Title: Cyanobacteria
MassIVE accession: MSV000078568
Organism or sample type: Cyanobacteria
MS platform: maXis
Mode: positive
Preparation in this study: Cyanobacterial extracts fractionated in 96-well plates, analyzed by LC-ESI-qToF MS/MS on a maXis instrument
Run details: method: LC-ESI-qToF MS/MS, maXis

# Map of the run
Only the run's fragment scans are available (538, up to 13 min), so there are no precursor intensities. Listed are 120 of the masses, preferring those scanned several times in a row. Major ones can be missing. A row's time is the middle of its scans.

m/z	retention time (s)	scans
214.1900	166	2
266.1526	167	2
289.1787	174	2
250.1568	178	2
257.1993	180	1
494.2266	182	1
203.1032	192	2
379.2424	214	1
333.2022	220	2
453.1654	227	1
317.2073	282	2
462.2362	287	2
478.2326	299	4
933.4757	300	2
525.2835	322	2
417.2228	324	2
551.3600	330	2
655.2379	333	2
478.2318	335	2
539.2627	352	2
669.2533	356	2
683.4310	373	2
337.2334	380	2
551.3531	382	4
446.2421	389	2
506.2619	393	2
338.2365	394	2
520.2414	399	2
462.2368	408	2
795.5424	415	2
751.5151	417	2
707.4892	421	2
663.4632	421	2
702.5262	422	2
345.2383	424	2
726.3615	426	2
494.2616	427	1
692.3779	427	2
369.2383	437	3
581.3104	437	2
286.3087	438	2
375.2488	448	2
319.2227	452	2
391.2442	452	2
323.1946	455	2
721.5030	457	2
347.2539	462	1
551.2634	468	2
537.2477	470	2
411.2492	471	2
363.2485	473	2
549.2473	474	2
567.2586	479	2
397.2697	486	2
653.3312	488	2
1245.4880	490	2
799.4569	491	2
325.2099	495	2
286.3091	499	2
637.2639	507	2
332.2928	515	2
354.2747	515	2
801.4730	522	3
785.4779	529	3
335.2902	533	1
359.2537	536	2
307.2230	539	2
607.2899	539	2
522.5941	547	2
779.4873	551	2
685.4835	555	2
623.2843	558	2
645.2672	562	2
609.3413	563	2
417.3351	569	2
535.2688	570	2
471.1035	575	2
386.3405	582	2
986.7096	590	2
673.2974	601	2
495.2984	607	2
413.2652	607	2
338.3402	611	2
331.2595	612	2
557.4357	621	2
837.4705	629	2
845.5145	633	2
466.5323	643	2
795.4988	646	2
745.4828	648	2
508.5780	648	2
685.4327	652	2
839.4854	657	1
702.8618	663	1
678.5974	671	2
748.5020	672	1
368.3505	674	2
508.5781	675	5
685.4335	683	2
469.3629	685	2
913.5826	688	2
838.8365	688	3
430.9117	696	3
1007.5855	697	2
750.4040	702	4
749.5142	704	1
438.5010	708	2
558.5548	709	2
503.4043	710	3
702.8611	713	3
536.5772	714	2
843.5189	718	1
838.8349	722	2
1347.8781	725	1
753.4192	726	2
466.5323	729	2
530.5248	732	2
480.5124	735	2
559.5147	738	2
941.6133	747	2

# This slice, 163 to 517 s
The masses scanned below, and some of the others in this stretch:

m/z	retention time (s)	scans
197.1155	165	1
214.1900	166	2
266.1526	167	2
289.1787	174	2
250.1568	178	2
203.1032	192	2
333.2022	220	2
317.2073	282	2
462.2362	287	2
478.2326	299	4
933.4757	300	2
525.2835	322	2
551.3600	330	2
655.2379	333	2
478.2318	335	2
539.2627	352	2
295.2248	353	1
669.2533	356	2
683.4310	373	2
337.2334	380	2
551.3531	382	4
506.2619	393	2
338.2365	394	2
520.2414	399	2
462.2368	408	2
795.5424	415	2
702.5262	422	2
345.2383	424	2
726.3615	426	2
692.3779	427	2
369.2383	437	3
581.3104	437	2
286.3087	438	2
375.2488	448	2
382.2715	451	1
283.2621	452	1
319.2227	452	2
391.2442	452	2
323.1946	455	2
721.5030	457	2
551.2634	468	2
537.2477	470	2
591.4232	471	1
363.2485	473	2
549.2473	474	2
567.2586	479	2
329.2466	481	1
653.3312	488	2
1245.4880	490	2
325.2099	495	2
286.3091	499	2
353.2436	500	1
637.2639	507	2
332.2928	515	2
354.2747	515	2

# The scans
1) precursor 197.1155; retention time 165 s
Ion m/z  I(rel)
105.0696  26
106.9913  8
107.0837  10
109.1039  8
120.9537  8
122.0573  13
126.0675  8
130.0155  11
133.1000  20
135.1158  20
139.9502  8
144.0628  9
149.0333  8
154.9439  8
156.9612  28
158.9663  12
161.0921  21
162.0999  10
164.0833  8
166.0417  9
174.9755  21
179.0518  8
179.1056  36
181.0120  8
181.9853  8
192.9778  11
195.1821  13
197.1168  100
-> Precursor loses H2O to 179.1056, CH2O2 + H2O to 133.1000. Tentative composition C11H17O3+.

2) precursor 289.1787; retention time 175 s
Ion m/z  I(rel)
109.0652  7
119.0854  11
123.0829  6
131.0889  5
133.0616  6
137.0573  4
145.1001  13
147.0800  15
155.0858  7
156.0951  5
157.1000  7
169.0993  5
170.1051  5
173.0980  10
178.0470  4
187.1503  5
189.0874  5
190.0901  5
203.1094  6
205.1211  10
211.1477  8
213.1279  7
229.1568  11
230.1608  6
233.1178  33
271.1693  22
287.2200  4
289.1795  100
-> Precursor loses H2O to 271.1693, C4H8 to 233.1178, C2H4O2 to 229.1568. Tentative composition C18H25O3+.

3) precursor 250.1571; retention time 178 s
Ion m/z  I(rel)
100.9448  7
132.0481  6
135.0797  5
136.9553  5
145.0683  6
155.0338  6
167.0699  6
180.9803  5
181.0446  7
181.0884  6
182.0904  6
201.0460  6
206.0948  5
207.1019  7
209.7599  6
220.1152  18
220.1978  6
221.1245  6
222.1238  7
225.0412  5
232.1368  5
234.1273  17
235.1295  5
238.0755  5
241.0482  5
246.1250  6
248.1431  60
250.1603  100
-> Precursor loses C2H4 to 222.1238. Tentative composition C18H20N+. A better scan would help confirm this.

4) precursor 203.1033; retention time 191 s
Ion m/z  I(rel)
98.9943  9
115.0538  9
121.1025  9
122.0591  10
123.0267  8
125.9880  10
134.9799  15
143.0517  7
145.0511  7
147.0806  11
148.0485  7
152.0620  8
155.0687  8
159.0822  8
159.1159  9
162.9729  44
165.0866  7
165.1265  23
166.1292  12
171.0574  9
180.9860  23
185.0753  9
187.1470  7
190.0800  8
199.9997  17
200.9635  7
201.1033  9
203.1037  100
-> Tentative composition C11H16NaO2+. This ion alone may not settle the call. Some main peaks are unassigned, so the spectrum may be mixed.

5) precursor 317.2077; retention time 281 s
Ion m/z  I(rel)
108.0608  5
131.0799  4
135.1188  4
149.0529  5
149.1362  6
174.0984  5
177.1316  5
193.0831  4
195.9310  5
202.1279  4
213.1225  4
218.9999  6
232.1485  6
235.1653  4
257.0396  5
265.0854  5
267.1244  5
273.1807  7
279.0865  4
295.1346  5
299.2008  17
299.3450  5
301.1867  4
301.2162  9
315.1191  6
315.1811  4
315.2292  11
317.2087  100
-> Tentative composition C18H30NaO3+. This ion alone may not settle the call.

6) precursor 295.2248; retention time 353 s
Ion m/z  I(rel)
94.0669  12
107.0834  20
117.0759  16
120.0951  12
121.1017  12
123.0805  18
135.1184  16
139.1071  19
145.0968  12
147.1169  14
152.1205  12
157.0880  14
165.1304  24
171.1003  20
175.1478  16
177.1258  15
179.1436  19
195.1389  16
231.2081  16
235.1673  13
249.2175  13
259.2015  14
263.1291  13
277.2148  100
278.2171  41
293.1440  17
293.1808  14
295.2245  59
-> Precursor loses H2O to 277.2148, 2 H2O to 259.2015, CH2O2 to 249.2175, CH2O2 + H2O to 231.2081. Tentative composition C18H31O3+.

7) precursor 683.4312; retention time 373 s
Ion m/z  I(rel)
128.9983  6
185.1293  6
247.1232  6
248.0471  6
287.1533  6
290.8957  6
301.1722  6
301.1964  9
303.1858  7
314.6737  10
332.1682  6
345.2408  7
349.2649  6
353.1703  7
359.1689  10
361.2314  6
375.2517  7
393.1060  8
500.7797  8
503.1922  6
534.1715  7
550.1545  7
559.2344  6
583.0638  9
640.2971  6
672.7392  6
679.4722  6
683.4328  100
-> Tentative composition C35H64NaO11+. This ion alone may not settle the call.

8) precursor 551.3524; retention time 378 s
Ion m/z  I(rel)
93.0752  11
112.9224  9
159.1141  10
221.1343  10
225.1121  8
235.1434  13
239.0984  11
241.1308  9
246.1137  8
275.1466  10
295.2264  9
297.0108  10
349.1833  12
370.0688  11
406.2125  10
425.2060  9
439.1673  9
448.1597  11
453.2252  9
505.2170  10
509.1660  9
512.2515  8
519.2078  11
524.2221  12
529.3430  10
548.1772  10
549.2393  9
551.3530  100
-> Tentative composition C29H52NaO8+. This ion alone may not settle the call.

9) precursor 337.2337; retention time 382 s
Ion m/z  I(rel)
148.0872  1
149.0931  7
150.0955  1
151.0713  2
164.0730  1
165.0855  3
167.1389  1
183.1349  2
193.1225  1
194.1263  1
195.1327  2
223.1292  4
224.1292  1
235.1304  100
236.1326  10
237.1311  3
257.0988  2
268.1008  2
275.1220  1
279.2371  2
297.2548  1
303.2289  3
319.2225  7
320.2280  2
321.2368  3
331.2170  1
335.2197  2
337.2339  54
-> A weak lead: FA 18:1;O2, C18H34O4, [M+Na]+.

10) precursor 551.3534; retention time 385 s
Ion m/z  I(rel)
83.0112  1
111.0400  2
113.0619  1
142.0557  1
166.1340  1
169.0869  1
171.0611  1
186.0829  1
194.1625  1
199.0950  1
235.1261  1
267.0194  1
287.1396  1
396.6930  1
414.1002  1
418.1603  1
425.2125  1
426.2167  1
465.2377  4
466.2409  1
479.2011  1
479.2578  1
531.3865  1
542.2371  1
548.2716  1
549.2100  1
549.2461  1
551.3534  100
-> Tentative composition C29H52NaO8+. This ion alone may not settle the call.

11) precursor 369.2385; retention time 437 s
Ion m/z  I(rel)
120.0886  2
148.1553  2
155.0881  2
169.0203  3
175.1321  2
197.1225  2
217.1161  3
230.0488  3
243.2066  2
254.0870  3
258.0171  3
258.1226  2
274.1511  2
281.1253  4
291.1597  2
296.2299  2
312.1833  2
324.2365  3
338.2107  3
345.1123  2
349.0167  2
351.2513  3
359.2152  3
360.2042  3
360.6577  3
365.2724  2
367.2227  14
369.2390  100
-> Tentative composition C22H34NaO3+. This ion alone may not settle the call.

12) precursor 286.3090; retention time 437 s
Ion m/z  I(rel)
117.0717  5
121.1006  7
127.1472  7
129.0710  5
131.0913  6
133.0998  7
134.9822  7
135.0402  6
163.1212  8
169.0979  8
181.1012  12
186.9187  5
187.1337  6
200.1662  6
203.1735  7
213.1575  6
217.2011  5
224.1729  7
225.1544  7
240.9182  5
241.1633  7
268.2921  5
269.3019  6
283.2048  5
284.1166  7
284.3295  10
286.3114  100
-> Tentative composition C18H40NO+. A better scan would help confirm this.

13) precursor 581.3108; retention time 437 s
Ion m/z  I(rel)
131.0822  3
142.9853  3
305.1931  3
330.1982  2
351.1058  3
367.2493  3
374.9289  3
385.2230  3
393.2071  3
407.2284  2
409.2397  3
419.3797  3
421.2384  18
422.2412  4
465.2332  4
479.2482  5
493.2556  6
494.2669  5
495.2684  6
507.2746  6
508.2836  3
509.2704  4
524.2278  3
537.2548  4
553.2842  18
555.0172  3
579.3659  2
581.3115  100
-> Ion C35H41N4O4+, likely [M+H]+ of C35H40N4O4; structure open. A better scan would help confirm this.

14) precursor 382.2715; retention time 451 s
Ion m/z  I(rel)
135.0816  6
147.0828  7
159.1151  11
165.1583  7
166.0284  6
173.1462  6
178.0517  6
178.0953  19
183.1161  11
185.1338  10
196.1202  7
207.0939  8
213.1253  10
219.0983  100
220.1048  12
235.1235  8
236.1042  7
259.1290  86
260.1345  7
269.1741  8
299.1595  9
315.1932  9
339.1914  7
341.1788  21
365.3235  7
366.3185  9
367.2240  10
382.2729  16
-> Tentative composition C23H37NNaO2+. This ion alone may not settle the call. Some main peaks are unassigned, so the spectrum may be mixed.

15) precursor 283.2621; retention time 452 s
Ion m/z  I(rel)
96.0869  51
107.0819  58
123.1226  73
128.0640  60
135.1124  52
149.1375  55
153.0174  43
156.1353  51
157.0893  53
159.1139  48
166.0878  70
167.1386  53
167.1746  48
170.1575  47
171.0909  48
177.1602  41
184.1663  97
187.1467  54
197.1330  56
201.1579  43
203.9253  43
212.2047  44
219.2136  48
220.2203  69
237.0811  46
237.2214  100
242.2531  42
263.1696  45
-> Precursor loses C2H6O to 237.2214. Tentative composition C18H35O2+.

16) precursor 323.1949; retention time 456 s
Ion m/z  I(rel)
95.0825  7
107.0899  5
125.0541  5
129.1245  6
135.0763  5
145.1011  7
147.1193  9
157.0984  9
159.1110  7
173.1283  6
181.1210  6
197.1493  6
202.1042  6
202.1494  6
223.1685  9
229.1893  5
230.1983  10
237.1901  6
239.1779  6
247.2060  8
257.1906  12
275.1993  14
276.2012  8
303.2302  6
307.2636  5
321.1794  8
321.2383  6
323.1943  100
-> Tentative composition C17H27N2O4+. The call may need more than this one scan.

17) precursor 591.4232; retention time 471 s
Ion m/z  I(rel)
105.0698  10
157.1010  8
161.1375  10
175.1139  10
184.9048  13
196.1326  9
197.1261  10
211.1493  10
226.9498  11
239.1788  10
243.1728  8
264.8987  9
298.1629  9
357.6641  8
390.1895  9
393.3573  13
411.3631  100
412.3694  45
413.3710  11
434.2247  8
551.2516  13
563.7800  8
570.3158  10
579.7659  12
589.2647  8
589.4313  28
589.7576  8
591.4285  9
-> Precursor loses C6H12O6 to 411.3631. Tentative composition C35H59O7+.

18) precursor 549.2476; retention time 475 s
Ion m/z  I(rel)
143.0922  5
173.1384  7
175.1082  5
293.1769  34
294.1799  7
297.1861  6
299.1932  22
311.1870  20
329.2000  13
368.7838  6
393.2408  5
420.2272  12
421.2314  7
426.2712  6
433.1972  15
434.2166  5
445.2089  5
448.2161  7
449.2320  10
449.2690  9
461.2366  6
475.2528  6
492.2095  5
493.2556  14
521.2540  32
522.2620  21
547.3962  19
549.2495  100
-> Precursor loses CO to 521.2540. Tentative composition C33H33N4O4+. This ion alone may not settle the call.

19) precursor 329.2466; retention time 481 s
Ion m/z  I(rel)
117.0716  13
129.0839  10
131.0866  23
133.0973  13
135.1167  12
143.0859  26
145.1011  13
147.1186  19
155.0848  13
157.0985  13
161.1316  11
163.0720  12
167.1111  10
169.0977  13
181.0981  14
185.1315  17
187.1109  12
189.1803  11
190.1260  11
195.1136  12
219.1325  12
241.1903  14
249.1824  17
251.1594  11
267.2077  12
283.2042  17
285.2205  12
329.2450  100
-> Precursor loses C2H6O to 283.2042. Tentative composition C22H33O2+.

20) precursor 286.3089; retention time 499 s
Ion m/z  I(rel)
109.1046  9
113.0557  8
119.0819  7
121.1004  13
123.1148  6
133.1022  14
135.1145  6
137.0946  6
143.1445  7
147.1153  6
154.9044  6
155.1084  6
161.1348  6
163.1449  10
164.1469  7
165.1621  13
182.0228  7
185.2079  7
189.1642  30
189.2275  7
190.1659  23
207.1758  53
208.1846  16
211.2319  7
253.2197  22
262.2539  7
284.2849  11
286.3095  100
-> Tentative composition C18H40NO+. A better scan would help confirm this. Some main peaks are unassigned, so the spectrum may be mixed.

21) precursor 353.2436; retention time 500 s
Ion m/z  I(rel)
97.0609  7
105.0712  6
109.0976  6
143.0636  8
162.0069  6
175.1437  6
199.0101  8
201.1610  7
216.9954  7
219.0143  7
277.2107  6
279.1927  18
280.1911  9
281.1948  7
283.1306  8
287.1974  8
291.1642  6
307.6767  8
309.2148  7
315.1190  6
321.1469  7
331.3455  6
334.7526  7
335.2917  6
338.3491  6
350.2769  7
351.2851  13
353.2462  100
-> Tentative composition C22H34NaO2+. This ion alone may not settle the call.

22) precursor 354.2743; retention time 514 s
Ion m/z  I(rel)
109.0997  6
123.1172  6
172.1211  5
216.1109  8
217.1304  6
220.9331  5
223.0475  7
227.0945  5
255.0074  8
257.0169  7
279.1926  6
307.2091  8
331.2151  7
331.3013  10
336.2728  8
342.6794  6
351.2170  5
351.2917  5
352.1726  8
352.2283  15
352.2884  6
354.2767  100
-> Tentative composition C22H37NNaO+. This ion alone may not settle the call.

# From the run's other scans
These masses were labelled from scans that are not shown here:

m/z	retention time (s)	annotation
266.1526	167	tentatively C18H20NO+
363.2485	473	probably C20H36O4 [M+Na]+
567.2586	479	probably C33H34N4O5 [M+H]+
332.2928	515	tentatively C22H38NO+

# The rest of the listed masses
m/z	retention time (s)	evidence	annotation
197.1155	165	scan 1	tentatively C11H17O3+
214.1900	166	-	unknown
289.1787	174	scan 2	tentatively C18H25O3+
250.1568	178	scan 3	tentatively C18H20N+
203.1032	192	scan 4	tentatively C11H16NaO2+ (the spectrum may be mixed)
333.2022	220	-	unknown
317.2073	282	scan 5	tentatively C18H30NaO3+
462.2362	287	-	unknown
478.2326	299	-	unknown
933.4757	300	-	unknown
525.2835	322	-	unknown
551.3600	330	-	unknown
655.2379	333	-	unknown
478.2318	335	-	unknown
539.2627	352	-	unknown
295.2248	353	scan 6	tentatively C18H31O3+
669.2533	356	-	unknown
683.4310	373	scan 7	tentatively C35H64NaO11+, in a PEG-type series, so probably a contaminant
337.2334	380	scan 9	tentatively FA 18:1;O2, C18H34O4 [M+Na]+
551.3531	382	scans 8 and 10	tentatively C29H52NaO8+, in a PEG-type series, so probably a contaminant
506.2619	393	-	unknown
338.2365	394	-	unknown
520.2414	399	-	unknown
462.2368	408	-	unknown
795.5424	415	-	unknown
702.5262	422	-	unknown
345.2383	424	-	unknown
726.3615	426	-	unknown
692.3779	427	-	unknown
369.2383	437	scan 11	tentatively C22H34NaO3+
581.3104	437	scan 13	probably C35H40N4O4 [M+H]+
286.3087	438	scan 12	tentatively C18H40NO+
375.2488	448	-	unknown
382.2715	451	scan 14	tentatively C23H37NNaO2+ (the spectrum may be mixed)
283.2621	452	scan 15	tentatively C18H35O2+
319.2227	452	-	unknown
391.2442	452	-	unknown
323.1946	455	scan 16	tentatively C17H27N2O4+
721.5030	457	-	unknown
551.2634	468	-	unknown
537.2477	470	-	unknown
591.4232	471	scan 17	tentatively C35H59O7+
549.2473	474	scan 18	tentatively C33H33N4O4+
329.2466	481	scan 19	tentatively C22H33O2+
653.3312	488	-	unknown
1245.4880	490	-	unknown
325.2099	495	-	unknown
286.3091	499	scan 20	tentatively C18H40NO+ (the spectrum may be mixed)
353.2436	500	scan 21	tentatively C22H34NaO2+
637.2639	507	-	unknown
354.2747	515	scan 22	tentatively C22H37NNaO+